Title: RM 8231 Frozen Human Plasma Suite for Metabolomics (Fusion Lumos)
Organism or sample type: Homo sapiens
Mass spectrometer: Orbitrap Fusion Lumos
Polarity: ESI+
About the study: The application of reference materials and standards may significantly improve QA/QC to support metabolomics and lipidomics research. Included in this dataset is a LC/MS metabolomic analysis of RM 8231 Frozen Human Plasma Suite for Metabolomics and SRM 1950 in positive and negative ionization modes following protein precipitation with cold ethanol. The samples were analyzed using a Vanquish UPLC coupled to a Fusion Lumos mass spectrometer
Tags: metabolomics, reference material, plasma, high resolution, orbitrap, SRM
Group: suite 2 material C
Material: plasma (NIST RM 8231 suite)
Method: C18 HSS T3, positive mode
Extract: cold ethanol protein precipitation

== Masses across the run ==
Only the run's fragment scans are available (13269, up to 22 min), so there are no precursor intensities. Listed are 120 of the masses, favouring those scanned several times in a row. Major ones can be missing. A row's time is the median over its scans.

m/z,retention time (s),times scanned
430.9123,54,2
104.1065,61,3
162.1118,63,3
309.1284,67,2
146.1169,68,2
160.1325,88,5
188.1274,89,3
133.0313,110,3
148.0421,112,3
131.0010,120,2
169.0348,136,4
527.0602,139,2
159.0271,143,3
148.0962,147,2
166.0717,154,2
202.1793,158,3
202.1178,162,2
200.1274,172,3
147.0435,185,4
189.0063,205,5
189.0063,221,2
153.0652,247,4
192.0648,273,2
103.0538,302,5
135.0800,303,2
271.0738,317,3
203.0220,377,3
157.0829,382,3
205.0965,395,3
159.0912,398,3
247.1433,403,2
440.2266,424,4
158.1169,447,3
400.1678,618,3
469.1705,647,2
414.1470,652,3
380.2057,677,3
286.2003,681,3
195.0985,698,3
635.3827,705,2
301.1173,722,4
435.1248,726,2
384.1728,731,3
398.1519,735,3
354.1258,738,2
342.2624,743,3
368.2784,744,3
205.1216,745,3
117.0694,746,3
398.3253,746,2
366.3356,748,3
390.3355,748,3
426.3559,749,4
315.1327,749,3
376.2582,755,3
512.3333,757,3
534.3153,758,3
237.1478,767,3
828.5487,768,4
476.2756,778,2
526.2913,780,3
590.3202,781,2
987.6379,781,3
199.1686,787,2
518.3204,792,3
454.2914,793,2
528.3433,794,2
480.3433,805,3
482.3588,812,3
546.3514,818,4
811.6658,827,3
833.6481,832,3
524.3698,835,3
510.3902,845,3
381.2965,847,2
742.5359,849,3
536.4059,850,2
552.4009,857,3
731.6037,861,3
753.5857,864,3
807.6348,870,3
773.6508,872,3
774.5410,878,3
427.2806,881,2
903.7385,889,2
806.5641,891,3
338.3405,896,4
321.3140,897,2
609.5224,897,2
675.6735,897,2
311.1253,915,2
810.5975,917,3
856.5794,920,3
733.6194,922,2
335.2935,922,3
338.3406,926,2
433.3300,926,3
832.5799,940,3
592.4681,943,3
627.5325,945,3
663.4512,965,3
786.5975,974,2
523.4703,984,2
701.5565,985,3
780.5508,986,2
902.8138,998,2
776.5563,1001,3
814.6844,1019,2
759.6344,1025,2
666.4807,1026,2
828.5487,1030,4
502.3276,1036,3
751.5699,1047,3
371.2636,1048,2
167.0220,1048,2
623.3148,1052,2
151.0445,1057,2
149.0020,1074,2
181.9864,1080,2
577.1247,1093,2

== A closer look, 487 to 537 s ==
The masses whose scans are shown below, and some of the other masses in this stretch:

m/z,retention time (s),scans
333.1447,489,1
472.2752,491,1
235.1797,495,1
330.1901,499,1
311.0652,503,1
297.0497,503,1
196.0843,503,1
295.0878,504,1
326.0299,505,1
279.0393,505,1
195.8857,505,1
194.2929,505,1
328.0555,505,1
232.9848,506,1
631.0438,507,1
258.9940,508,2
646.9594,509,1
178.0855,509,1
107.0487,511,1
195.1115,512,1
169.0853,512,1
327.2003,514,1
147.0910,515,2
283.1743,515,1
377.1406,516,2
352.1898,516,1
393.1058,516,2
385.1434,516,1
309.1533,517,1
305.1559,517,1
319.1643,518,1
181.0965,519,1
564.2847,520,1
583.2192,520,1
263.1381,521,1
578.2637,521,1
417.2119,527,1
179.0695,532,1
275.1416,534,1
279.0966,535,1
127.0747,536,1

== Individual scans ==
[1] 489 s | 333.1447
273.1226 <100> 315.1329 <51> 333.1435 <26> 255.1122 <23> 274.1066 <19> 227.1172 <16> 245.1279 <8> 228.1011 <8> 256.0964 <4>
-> Ion formula C17H21N2O5+; adduct and structure open.

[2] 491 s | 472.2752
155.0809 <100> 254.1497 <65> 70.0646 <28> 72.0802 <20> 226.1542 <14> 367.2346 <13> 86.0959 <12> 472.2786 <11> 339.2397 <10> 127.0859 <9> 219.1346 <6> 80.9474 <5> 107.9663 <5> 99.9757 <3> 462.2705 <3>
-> Likely formula C21H37N5O7 ([M+H]+, ion C21H38N5O7+). Likely class: Polypeptides.
Ranked candidates for C21H37N5O7 [M+H]+: CCC(C)C(NC(=O)C(NC(=O)CNC(=O)C1CCCN1)C(C)C)C(=O)NC(CO)C(=O)O (in silico) 10% | CC(C)CC(NC(=O)C(NC(=O)CNC(=O)C1CCCN1)C(C)C)C(=O)NC(CO)C(=O)O (in silico) 4% | other 86%
Fragment ions: 472.2786: C21H38N5O7+ (precursor) | 339.2397: C20H29N5+• | 254.1497: C14H22O4+• | 226.1542: C11H20N3O2+ | 155.0809: C7H11N2O2+ | 127.0859: C6H11N2O+ | 86.0959: C5H12N+ | 72.0802: C4H10N+ | 70.0646: C4H8N+

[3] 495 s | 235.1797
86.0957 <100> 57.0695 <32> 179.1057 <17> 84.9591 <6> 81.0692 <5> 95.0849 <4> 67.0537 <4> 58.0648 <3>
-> Likely formula C14H22N2O ([M+H]+, ion C14H23N2O+).
Fragment ions: 95.0849: C7H11+ | 86.0957: C5H12N+ | 81.0692: C6H9+ | 57.0695: C4H9+

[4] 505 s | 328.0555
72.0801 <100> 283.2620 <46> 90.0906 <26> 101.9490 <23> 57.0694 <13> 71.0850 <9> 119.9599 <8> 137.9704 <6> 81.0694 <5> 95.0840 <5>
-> By mass alone: 90.0906 C4H12NO+, 72.0801 C4H10N+, 71.0850 C5H11+, 57.0694 C4H9+.

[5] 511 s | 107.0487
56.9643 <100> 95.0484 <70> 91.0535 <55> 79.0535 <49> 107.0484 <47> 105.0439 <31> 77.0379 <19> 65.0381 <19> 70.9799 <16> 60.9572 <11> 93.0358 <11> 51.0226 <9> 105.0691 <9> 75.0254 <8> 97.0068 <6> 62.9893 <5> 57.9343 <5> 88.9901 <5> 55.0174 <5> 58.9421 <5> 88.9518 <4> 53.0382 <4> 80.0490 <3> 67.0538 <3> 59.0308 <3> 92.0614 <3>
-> Ion formula C7H7O+; adduct and structure open.

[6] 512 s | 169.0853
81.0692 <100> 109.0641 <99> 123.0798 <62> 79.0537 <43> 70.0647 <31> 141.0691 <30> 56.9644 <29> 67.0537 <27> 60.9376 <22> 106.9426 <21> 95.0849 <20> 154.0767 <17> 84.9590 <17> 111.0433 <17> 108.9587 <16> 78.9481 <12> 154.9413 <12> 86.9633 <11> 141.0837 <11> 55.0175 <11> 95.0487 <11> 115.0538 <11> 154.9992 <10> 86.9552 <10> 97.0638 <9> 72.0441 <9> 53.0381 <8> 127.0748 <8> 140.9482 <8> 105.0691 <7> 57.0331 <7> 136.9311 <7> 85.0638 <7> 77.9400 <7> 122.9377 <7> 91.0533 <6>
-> Precursor loses CH2O2 to 123.0798, 3 H2O to 115.0538, C2H4O2 to 109.0641, C2H2O3 to 95.0849. By mass alone: 127.0748 C7H11O2+, 123.0798 C8H11O+, 111.0433 C6H7O2+, 109.0641 C7H9O+, 105.0691 C8H9+, 97.0638 C6H9O+, 95.0849 C7H11+, 95.0487 C6H7O+, 91.0533 C7H7+, 85.0638 C5H9O+, 81.0692 C6H9+, 79.0537 C6H7+, 67.0537 C5H7+, 57.0331 C3H5O+, 55.0175 C3H3O+, 53.0381 C4H5+.

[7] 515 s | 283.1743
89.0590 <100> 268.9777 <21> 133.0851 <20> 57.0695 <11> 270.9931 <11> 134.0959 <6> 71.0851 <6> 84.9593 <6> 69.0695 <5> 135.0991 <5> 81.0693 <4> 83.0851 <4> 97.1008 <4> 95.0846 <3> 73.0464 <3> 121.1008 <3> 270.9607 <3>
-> Tentatively Hexaethylene glycol, OCCOCCOCCOCCOCCOCCO (C12H26O7, [M+H]+). Likely class: Organooxygen compounds.
Ranked candidates for C12H26O7 [M+H]+: Hexaethylene glycol, OCCOCCOCCOCCOCCOCCO 56% | other 44%
Fragment ions: 133.0851: C6H13O3+ | 89.0590: C4H9O2+ | 83.0851: C6H11+ | 81.0693: C6H9+ | 71.0851: C5H11+ | 69.0695: C5H9+ | 57.0695: C4H9+

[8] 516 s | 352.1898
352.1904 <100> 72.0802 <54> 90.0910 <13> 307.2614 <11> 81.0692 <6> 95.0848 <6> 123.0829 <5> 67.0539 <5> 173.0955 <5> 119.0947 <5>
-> Formula candidates: C22H26NO3+, score 0.70. Top candidate: [M+H]+ of C22H25NO3. Under C22H26NO3+: assigned ions: 173.0955 C12H13O+, 95.0848 C7H11+, 90.0910 C4H12NO+, 81.0692 C6H9+, 72.0802 C4H10N+, 67.0539 C5H7+.

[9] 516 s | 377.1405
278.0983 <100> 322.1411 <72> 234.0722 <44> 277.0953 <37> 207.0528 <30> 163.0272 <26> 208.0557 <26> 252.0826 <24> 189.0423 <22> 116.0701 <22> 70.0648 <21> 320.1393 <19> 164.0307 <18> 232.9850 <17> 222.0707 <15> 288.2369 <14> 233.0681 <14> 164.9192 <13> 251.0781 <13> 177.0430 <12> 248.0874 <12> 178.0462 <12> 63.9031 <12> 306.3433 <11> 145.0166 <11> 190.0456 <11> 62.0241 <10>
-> By mass alone: 116.0701 C5H10NO2+, 70.0648 C4H8N+. Commonly read as 70.0648 (proline immonium), though other structures fit.

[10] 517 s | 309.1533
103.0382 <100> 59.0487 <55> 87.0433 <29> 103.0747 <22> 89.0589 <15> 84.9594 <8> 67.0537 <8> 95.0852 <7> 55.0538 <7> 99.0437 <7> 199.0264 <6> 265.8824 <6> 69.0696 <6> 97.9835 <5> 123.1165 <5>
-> Ion formula probably C13H25O8+.
Fragment ions: 123.1165: C9H15+ | 103.0747: C5H11O2+ | 103.0382: C4H7O3+ | 99.0437: C5H7O2+ | 95.0852: C7H11+ | 89.0589: C4H9O2+ | 87.0433: C4H7O2+ | 69.0696: C5H9+ | 67.0537: C5H7+ | 59.0487: C3H7O+ | 55.0538: C4H7+

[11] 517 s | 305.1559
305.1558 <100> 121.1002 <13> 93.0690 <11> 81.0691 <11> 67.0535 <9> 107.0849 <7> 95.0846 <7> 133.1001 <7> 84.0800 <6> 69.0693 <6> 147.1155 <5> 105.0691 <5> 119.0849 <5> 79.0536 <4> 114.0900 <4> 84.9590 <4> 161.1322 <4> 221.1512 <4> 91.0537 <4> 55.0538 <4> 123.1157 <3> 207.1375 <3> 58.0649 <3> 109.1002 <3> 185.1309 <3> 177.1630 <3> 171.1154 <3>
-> Appears at about the same time as scan 7, and the two masses fit one molecule, C12H26O7, as [M+H]+ there and [M+Na]+ here. From this scan alone: By mass alone: 171.1154 C13H15+, 147.1155 C11H15+, 133.1001 C10H13+, 123.1157 C9H15+, 121.1002 C9H13+, 119.0849 C9H11+, 114.0900 C6H12NO+, 109.1002 C8H13+, 107.0849 C8H11+, 105.0691 C8H9+, 95.0846 C7H11+, 93.0690 C7H9+, 91.0537 C7H7+, 84.0800 C5H10N+, 81.0691 C6H9+, 79.0536 C6H7+, 69.0693 C5H9+, 67.0535 C5H7+, 58.0649 C3H8N+, 55.0538 C4H7+. Commonly read as 91.0537 (benzyl or tropylium), 84.0800 (lysine or pipecolate immonium), though other structures fit.

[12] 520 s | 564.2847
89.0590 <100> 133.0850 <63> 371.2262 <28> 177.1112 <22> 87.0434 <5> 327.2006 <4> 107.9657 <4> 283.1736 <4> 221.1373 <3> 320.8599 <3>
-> Likely formula C22H42O15 ([M+NH4]+, ion C22H46NO15+). Likely class: Organooxygen compounds.
Ranked candidates for C22H42O15 [M+NH4]+: O=C(O)C1OC(OCCOCCOCCOCCOCCOCCOCCOCCO)C(O)C(O)C1O (in silico) 16% | other 84%
Fragment ions: 177.1112: C8H17O4+ | 133.0850: C6H13O3+ | 89.0590: C4H9O2+ | 87.0434: C4H7O2+

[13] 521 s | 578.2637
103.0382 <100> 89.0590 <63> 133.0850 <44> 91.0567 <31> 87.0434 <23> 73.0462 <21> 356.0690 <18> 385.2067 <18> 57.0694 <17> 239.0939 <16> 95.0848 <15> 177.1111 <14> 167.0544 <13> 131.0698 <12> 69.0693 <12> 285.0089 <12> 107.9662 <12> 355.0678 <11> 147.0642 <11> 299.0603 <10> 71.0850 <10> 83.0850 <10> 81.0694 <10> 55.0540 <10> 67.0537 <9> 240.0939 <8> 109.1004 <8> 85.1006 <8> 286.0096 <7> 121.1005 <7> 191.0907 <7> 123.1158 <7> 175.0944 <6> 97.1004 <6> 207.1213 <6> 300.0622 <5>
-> By mass alone: 147.0642 C6H11O4+, 133.0850 C6H13O3+, 131.0698 C6H11O3+, 123.1158 C9H15+, 121.1005 C9H13+, 109.1004 C8H13+, 103.0382 C4H7O3+, 97.1004 C7H13+, 95.0848 C7H11+, 89.0590 C4H9O2+, 87.0434 C4H7O2+, 85.1006 C6H13+, 83.0850 C6H11+, 81.0694 C6H9+, 71.0850 C5H11+, 69.0693 C5H9+, 67.0537 C5H7+, 57.0694 C4H9+, 55.0540 C4H7+. Commonly read as 133.0850 (polyethylene glycol unit), 89.0590 (polyethylene glycol unit), though other structures fit.

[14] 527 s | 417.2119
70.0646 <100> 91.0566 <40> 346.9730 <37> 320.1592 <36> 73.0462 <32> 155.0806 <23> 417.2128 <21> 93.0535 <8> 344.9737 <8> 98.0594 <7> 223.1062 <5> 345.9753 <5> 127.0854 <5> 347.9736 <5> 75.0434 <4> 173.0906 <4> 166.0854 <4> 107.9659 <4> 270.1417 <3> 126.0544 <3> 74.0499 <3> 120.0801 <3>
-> Likely formula C21H28N4O5 ([M+H]+, ion C21H29N4O5+). Likely class: Polypeptides.
Ranked candidates for C21H28N4O5 [M+H]+: O=C(CNC(=O)C1CCCN1C(=O)C1CCCN1)NC(Cc1ccccc1)C(=O)O (in silico) 21% | other 79%
Fragment ions: 417.2128: C21H29N4O5+ (precursor) | 223.1062: C11H15N2O3+ | 155.0806: C7H11N2O2+ | 127.0854: C6H11N2O+ | 98.0594: C5H8NO+ | 93.0535: C3H9O3+ | 75.0434: C3H7O2+ | 70.0646: C4H8N+

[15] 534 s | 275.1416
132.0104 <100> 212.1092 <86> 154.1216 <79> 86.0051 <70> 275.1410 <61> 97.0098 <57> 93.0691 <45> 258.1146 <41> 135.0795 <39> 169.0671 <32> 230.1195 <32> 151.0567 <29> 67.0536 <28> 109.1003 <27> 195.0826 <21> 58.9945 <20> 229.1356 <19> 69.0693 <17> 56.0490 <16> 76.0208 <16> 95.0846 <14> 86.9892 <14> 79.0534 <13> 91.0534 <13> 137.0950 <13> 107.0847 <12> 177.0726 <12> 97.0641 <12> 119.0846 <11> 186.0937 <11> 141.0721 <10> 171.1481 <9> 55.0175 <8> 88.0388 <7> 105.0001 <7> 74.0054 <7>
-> Likely formula C12H22N2O3S ([M+H]+, ion C12H23N2O3S+). Likely class: Carboxylic acids and derivatives.
Ranked candidates for C12H22N2O3S [M+H]+: NC(=O)CCCCCCCC1NC(C(=O)O)CS1 (in silico) 13% | other 87%
Fragment ions: 275.1410: C12H23N2O3S+ (precursor) | 258.1146: C12H20NO3S+ (NH3 lost) | 230.1195: C11H20NO2S+ (CH3NO lost) | 229.1356: C11H21N2OS+ (CH2O2 lost) | 212.1092: C11H18NOS+ (CH5NO2 lost) | 195.0826: C11H15OS+ | 186.0937: C9H16NOS+ (C3H7NO2 lost) | 177.0726: C11H13S+ | 171.1481: C9H19N2O+ | 169.0671: C9H13OS+ | 154.1216: C9H16NO+ | 151.0567: C9H11S+ | 141.0721: C8H13S+ | 137.0950: C9H13O+ | 135.0795: C9H11O+ | 132.0104: C4H6NO2S+ | 119.0846: C9H11+ | 109.1003: C8H13+ | 107.0847: C8H11+ | 105.0001: C3H5O2S+ | 97.0641: C6H9O+ | 97.0098: C5H5S+ | 95.0846: C7H11+ | 93.0691: C7H9+ | 91.0534: C7H7+ | 88.0388: C3H6NO2+ | 86.9892: C3H3OS+ | 86.0051: C3H4NS+ | 79.0534: C6H7+ | 76.0208: C2H6NS+ | 74.0054: C2H4NS+ | 69.0693: C5H9+ | 67.0536: C5H7+ | 58.9945: C2H3S+ | 56.0490: C3H6N+ | 55.0175: C3H3O+

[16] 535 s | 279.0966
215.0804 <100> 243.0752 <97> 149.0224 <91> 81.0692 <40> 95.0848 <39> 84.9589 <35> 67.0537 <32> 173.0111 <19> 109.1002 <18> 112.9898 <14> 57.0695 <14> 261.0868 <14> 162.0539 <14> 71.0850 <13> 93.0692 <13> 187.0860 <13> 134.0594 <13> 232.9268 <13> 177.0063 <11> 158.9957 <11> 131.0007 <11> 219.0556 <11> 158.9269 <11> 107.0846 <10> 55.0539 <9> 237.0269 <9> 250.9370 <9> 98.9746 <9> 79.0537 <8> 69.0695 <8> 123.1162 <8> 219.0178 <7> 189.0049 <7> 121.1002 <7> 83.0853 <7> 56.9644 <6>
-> Ion formula probably C13H15N2O5+.
Fragment ions: 243.0752: C13H11N2O3+ (2 H2O lost) | 215.0804: C12H11N2O2+ (CH2O2 + H2O lost) | 187.0860: C11H11N2O+ (C2H4O4 lost) | 162.0539: C9H8NO2+ | 149.0224: C8H5O3+ | 134.0594: C8H8NO+ | 121.1002: C9H13+ | 107.0846: C8H11+ | 95.0848: C7H11+ | 93.0692: C7H9+ | 83.0853: C6H11+ | 81.0692: C6H9+ | 79.0537: C6H7+ | 71.0850: C5H11+ | 69.0695: C5H9+ | 67.0537: C5H7+ | 57.0695: C4H9+ | 55.0539: C4H7+

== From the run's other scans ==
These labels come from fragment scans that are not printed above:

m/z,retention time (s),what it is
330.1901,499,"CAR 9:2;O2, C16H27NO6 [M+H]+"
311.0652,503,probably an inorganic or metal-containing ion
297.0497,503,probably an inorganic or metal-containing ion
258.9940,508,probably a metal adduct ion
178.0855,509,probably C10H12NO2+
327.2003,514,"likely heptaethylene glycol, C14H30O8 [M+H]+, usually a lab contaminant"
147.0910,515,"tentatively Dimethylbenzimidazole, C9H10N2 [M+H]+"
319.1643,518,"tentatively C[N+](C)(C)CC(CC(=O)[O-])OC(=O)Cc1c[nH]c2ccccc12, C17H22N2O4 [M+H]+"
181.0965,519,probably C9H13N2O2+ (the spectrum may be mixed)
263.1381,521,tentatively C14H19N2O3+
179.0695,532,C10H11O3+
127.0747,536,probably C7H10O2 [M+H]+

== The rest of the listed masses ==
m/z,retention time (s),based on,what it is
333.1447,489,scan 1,probably C17H21N2O5+
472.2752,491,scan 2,probably C21H37N5O7 [M+H]+
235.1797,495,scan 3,probably C14H22N2O [M+H]+
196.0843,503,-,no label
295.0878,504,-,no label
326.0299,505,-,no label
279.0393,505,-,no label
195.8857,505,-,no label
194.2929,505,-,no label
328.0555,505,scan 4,no label
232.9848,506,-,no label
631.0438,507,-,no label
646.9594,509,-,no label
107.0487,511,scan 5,probably C7H7O+
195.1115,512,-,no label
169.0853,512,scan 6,no label
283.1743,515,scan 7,"tentatively Hexaethylene glycol, C12H26O7 [M+H]+, usually a lab contaminant"
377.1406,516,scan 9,no label
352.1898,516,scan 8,no label
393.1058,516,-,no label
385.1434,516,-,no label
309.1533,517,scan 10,tentatively C13H25O8+
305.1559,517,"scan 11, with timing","probably [M+Na]+ of the molecule that gives 283.1743 (tentatively Hexaethylene glycol), usually a lab contaminant"
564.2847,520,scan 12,probably C22H42O15 [M+NH4]+
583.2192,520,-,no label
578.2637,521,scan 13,no label
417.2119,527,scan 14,probably C21H28N4O5 [M+H]+
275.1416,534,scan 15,probably C12H22N2O3S [M+H]+
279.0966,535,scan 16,tentatively C13H15N2O5+

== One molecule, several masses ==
- At 515 s, 2 masses probably come from one molecule, tentatively Hexaethylene glycol (C12H26O7), usually a lab contaminant: 283.1743 [M+H]+ and 305.1559 [M+Na]+.